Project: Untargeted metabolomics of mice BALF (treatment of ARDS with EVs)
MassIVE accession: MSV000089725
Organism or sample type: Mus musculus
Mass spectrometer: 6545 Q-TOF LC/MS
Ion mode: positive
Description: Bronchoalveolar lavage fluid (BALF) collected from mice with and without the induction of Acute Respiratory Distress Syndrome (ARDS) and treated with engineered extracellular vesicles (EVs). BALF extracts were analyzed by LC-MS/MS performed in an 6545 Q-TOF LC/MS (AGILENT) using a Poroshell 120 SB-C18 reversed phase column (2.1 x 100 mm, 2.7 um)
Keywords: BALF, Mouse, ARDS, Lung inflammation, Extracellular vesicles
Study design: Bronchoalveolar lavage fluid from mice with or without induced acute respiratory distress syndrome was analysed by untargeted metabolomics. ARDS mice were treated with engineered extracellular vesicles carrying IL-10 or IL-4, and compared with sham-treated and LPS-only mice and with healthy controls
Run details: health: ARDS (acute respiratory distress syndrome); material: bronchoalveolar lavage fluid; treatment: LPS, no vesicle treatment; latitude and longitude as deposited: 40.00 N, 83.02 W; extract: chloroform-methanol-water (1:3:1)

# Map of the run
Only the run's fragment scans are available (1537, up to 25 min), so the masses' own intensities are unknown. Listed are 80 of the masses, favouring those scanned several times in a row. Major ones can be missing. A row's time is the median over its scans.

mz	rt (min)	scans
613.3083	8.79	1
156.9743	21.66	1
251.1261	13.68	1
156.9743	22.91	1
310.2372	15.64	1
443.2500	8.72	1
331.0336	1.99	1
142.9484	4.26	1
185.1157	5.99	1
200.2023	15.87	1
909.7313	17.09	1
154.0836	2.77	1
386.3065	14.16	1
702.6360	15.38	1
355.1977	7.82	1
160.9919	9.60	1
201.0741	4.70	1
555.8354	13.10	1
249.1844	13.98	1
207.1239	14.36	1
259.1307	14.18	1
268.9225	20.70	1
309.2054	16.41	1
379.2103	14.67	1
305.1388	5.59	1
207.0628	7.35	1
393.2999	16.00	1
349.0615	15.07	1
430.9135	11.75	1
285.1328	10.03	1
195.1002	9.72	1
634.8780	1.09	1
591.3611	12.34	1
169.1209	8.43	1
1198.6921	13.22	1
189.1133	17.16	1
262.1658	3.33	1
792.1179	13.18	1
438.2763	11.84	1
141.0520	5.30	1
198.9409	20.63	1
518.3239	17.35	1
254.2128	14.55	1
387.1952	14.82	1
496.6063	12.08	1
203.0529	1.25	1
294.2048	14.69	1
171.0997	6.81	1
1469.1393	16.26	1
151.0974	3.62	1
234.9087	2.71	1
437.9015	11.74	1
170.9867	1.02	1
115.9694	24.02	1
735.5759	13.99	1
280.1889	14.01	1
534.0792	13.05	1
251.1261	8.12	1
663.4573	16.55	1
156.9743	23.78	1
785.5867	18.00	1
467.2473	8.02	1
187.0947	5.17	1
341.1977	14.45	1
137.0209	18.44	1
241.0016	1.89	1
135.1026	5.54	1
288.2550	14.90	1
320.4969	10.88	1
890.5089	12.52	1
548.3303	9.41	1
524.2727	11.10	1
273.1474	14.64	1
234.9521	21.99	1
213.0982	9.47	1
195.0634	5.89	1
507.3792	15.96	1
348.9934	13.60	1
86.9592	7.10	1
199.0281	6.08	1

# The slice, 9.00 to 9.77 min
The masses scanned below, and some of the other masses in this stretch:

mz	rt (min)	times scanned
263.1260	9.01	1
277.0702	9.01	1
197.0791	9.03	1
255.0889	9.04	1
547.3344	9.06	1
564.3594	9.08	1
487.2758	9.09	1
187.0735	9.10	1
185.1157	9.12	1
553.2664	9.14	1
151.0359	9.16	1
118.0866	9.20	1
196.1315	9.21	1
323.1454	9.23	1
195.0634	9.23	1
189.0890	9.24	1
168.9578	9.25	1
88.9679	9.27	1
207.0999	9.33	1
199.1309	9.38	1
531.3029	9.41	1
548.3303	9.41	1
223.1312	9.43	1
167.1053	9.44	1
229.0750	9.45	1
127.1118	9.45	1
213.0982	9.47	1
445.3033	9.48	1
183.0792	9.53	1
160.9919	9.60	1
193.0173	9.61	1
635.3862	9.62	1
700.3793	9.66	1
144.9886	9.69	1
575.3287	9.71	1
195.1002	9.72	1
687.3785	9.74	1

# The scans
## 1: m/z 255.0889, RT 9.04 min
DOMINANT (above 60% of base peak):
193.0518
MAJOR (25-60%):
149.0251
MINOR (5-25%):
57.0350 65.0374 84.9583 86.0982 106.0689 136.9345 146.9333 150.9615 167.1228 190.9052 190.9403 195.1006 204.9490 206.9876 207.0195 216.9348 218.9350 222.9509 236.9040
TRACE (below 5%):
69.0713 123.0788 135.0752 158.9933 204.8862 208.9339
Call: Ion formula probably C12H15O6+. A better scan would help confirm this. Some main peaks are unassigned, so the spectrum may be mixed.

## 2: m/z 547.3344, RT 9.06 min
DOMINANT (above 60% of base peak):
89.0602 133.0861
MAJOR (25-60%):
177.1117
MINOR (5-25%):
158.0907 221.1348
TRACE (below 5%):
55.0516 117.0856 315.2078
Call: [M+H]+ of C24H50O13; probably dodecaethylene glycol, OCCOCCOCCOCCOCCOCCOCCOCCOCCOCCOCCOCCO or a near isomer. Estimated probability 0.80. Likely class: Organooxygen compounds.
Possible structures for C24H50O13 [M+H]+ (probability):
dodecaethylene glycol, OCCOCCOCCOCCOCCOCCOCCOCCOCCOCCOCCOCCO: 0.46
not listed: 0.54
Fragment ions:
m/z 177.1117 C8H17O4+
m/z 133.0861 C6H13O3+
m/z 89.0602 C4H9O2+

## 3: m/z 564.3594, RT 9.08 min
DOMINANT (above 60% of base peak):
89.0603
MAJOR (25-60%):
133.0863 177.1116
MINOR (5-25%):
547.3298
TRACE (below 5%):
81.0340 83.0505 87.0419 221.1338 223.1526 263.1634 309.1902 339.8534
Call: Appears at about the same time as scan 2, and the two masses fit one molecule, C24H50O13, as [M+H]+ there and [M+NH4]+ here. Formula C24H50O13, ion [M+NH4]+. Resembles dodecaethylene glycol (OCCOCCOCCOCCOCCOCCOCCOCCOCCOCCOCCOCCO) but not peak for peak; possibly an isomer. Class: Organic oxygen compounds / Organooxygen compounds.
Fragment ions:
m/z 547.3298 C24H51O13+
m/z 309.1902 C14H29O7+
m/z 221.1338 C17H17+
m/z 177.1116 C8H17O4+
m/z 133.0863 C6H13O3+
m/z 89.0603 C4H9O2+

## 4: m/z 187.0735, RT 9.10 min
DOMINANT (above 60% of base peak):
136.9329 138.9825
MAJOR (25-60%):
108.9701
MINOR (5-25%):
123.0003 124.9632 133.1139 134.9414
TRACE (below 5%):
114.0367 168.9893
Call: Ion formula probably C10H12NaO2+. Another ion of the same compound would help confirm this. Some main peaks are unassigned, so the spectrum may be mixed.

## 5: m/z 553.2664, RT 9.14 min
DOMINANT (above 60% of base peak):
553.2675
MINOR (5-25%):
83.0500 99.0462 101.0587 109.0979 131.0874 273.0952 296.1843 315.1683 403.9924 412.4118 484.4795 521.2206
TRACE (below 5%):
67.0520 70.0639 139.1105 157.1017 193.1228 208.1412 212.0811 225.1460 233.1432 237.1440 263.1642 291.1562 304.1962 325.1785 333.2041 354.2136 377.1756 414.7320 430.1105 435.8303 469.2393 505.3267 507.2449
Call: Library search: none. No confident formula.

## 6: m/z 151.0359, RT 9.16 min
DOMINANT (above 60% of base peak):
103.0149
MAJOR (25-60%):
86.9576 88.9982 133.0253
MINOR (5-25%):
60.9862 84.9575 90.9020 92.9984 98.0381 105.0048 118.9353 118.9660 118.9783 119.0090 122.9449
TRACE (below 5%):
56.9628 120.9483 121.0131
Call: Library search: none. No confident formula. Mass differences fit H2O to 133.0253, CH4O to 119.0090.

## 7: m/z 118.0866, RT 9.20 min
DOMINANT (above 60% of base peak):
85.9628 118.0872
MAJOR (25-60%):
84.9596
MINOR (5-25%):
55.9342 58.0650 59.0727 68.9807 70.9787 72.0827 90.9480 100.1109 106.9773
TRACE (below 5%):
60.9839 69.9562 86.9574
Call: Ion formula probably C5H12NO2+. Some main peaks are unassigned, so the spectrum may be mixed.

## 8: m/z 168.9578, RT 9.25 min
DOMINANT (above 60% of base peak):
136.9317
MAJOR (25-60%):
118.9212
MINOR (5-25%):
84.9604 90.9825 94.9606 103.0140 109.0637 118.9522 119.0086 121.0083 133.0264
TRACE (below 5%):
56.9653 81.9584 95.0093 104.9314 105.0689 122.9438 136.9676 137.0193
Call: Reads as inorganic or metal-containing ion. Estimated probability 0.80.

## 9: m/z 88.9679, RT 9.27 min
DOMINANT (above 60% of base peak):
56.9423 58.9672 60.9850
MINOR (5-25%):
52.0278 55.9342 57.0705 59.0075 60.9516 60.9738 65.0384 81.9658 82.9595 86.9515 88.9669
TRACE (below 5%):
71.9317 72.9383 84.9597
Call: Reads as inorganic or metal-containing ion. Estimated probability 0.80.

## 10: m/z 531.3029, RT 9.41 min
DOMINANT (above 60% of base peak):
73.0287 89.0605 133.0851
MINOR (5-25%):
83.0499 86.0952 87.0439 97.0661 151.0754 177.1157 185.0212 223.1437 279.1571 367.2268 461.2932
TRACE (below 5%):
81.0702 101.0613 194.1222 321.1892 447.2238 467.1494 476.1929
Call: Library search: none. No confident formula.

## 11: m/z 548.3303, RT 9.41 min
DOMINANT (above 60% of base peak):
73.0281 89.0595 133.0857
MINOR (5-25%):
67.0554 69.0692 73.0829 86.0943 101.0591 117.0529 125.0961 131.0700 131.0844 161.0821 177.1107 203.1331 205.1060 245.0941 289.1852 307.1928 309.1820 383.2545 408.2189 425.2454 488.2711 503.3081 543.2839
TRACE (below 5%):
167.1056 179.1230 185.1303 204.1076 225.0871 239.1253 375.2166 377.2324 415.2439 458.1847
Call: Likely formula C23H46O13 ([M+NH4]+, ion C23H50NO13+). Estimated probability 0.82. Likely class: Carboxylic acids and derivatives.
Possible structures for C23H46O13 [M+NH4]+ (probability):
O=COCCOCCOCCOCCOCCOCCOCCOCCOCCOCCOCCO (in silico): 0.20
not listed: 0.80
Fragment ions:
m/z 503.3081 C22H47O12+
m/z 488.2711 C20H42NO12+
m/z 205.1060 C9H17O5+
m/z 161.0821 C7H13O4+
m/z 133.0857 C6H13O3+
m/z 131.0700 C6H11O3+
m/z 125.0961 C8H13O+
m/z 101.0591 C5H9O2+
m/z 89.0595 C4H9O2+
m/z 73.0281 C3H5O2+
m/z 69.0692 C5H9+
m/z 67.0554 C5H7+

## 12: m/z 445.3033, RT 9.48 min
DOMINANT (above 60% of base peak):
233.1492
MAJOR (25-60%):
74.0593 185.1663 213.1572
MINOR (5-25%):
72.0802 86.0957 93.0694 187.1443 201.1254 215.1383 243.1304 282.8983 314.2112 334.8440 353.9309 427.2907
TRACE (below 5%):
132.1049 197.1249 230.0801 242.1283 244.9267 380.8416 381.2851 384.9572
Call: Likely formula C21H40N4O6 ([M+H]+, ion C21H41N4O6+). Estimated probability 0.94.
Fragment ions:
m/z 427.2907 C21H39N4O5+
m/z 381.2851 C20H37N4O3+
m/z 314.2112 C20H28NO2+
m/z 243.1304 C6H19N4O6+
m/z 242.1283 C14H16N3O+
m/z 233.1492 C10H21N2O4+
m/z 215.1383 C10H19N2O3+
m/z 187.1443 C9H19N2O2+
m/z 185.1663 C10H21N2O+
m/z 93.0694 C7H9+
m/z 86.0957 C5H12N+
m/z 74.0593 C3H8NO+
m/z 72.0802 C4H10N+

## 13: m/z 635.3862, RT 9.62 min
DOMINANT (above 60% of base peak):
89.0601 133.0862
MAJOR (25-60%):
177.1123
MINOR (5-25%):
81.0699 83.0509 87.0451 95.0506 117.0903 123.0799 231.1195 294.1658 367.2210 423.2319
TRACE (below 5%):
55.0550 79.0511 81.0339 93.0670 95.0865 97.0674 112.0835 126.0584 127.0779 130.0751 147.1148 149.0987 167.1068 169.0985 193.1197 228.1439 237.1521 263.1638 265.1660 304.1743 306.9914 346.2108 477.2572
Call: Likely HO-PEG14-OH, OCCOCCOCCOCCOCCOCCOCCOCCOCCOCCOCCOCCOCCOCCO (C28H58O15, [M+H]+). Estimated probability 0.85. Likely class: Organooxygen compounds.
Possible structures for C28H58O15 [M+H]+ (probability):
HO-PEG14-OH, OCCOCCOCCOCCOCCOCCOCCOCCOCCOCCOCCOCCOCCOCCO: 0.85
not listed: 0.15
Fragment ions:
m/z 477.2572 C19H41O13+
m/z 263.1638 C16H23O3+
m/z 177.1123 C8H17O4+ from *CCOCCOCCOCCO
m/z 133.0862 C6H13O3+ from *CCOCCOCCO
m/z 123.0799 C8H11O+
m/z 117.0903 C6H13O2+
m/z 95.0865 C7H11+
m/z 89.0601 C4H9O2+ from *CCOCCO
m/z 87.0451 C4H7O2+
m/z 81.0699 C6H9+
m/z 81.0339 C5H5O+
m/z 55.0550 C4H7+

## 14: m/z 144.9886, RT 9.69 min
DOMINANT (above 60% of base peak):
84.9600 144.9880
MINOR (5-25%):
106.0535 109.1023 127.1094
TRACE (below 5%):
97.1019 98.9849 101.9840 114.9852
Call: Reads as inorganic or metal-containing ion. A better scan would help confirm this. Estimated probability 0.71.

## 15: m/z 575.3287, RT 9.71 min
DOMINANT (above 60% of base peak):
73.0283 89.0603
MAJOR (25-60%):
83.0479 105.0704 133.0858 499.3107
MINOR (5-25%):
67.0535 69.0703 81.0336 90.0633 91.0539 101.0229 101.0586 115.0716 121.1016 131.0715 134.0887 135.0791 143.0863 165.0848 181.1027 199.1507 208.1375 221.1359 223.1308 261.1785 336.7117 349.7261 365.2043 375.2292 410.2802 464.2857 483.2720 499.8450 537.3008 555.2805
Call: Likely formula C25H50O14 ([M+H]+, ion C25H51O14+). Estimated probability 0.86. Likely class: Carboxylic acids and derivatives. A better scan would help confirm this.
Possible structures for C25H50O14 [M+H]+ (probability):
O=COCCOCCOCCOCCOCCOCCOCCOCCOCCOCCOCCOCCO (in silico): 0.13
O=C(O)CCOCCOCCOCCOCCOCCOCCOCCOCCOCCOCCOCCO: 0.04
COC(=O)COCCOCCOCCOCCOCCOCCOCCOCCOCCOCCOCCO: 0.03
not listed: 0.80
Fragment ions:
m/z 499.3107 C23H47O11+
m/z 181.1027 C14H13+
m/z 143.0863 C11H11+
m/z 133.0858 C6H13O3+
m/z 131.0715 C6H11O3+
m/z 121.1016 C9H13+
m/z 105.0704 C8H9+
m/z 101.0229 C4H5O3+
m/z 91.0539 C7H7+
m/z 89.0603 C4H9O2+
m/z 81.0336 C5H5O+
m/z 73.0283 C3H5O2+
m/z 69.0703 C5H9+
m/z 67.0535 C5H7+

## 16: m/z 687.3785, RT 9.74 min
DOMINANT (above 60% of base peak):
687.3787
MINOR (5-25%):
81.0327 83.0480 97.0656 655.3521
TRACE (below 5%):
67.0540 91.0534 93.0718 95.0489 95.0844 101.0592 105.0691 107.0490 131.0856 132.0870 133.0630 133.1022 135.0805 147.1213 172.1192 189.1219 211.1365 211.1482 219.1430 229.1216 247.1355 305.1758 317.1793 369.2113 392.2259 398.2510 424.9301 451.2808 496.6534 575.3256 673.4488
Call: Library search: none. No confident formula. Mass differences fit CH4O to 655.3521.

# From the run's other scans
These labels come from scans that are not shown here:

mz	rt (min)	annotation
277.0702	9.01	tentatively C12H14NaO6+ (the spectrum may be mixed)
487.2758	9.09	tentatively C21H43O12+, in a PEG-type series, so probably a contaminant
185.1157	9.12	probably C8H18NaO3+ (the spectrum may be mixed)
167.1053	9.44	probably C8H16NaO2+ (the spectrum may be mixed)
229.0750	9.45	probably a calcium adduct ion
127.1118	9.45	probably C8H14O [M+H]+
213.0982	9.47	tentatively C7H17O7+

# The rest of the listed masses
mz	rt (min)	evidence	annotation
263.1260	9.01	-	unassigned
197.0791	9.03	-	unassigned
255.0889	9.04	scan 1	tentatively C12H15O6+ (the spectrum may be mixed)
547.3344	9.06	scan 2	likely dodecaethylene glycol or an isomer, C24H50O13 [M+H]+, usually a lab contaminant
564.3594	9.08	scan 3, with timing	probably [M+NH4]+ of the molecule that gives 547.3344 (likely dodecaethylene glycol or an isomer), usually a lab contaminant
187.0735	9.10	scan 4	tentatively C10H12NaO2+ (the spectrum may be mixed)
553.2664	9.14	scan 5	unassigned
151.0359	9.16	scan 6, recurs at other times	unassigned (perhaps background, or a peak's tail)
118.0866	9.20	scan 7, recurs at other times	tentatively C5H12NO2+ (the spectrum may be mixed) (perhaps background, or a peak's tail)
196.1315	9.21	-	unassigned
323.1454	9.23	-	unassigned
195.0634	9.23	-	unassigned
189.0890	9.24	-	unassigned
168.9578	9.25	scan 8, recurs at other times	probably an inorganic or metal-containing ion (perhaps background, or a peak's tail)
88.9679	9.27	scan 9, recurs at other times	probably an inorganic or metal-containing ion (perhaps background, or a peak's tail)
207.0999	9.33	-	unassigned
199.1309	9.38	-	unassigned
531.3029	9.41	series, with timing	probably [M+H]+ of the molecule that gives 548.3303 (C23H46O13)
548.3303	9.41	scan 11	probably C23H46O13 [M+NH4]+
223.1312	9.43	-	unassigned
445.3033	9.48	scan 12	probably C21H40N4O6 [M+H]+
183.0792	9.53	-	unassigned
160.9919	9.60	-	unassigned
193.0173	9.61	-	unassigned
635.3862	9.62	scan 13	likely HO-PEG14-OH, C28H58O15 [M+H]+, usually a lab contaminant
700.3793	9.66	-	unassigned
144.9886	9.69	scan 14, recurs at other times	probably an inorganic or metal-containing ion (perhaps background, or a peak's tail)
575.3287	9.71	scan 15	probably C25H50O14 [M+H]+, in a PEG-type series, so probably a contaminant
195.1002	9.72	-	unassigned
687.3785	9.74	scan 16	unassigned

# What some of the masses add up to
- At 9.06 min, 2 masses probably come from one molecule, likely dodecaethylene glycol or an isomer (C24H50O13), usually a lab contaminant: 547.3344 [M+H]+ and 564.3594 [M+NH4]+.
- At 9.41 min, 2 masses probably come from one molecule, C23H46O13: 548.3303 [M+NH4]+ and 531.3029 [M+H]+.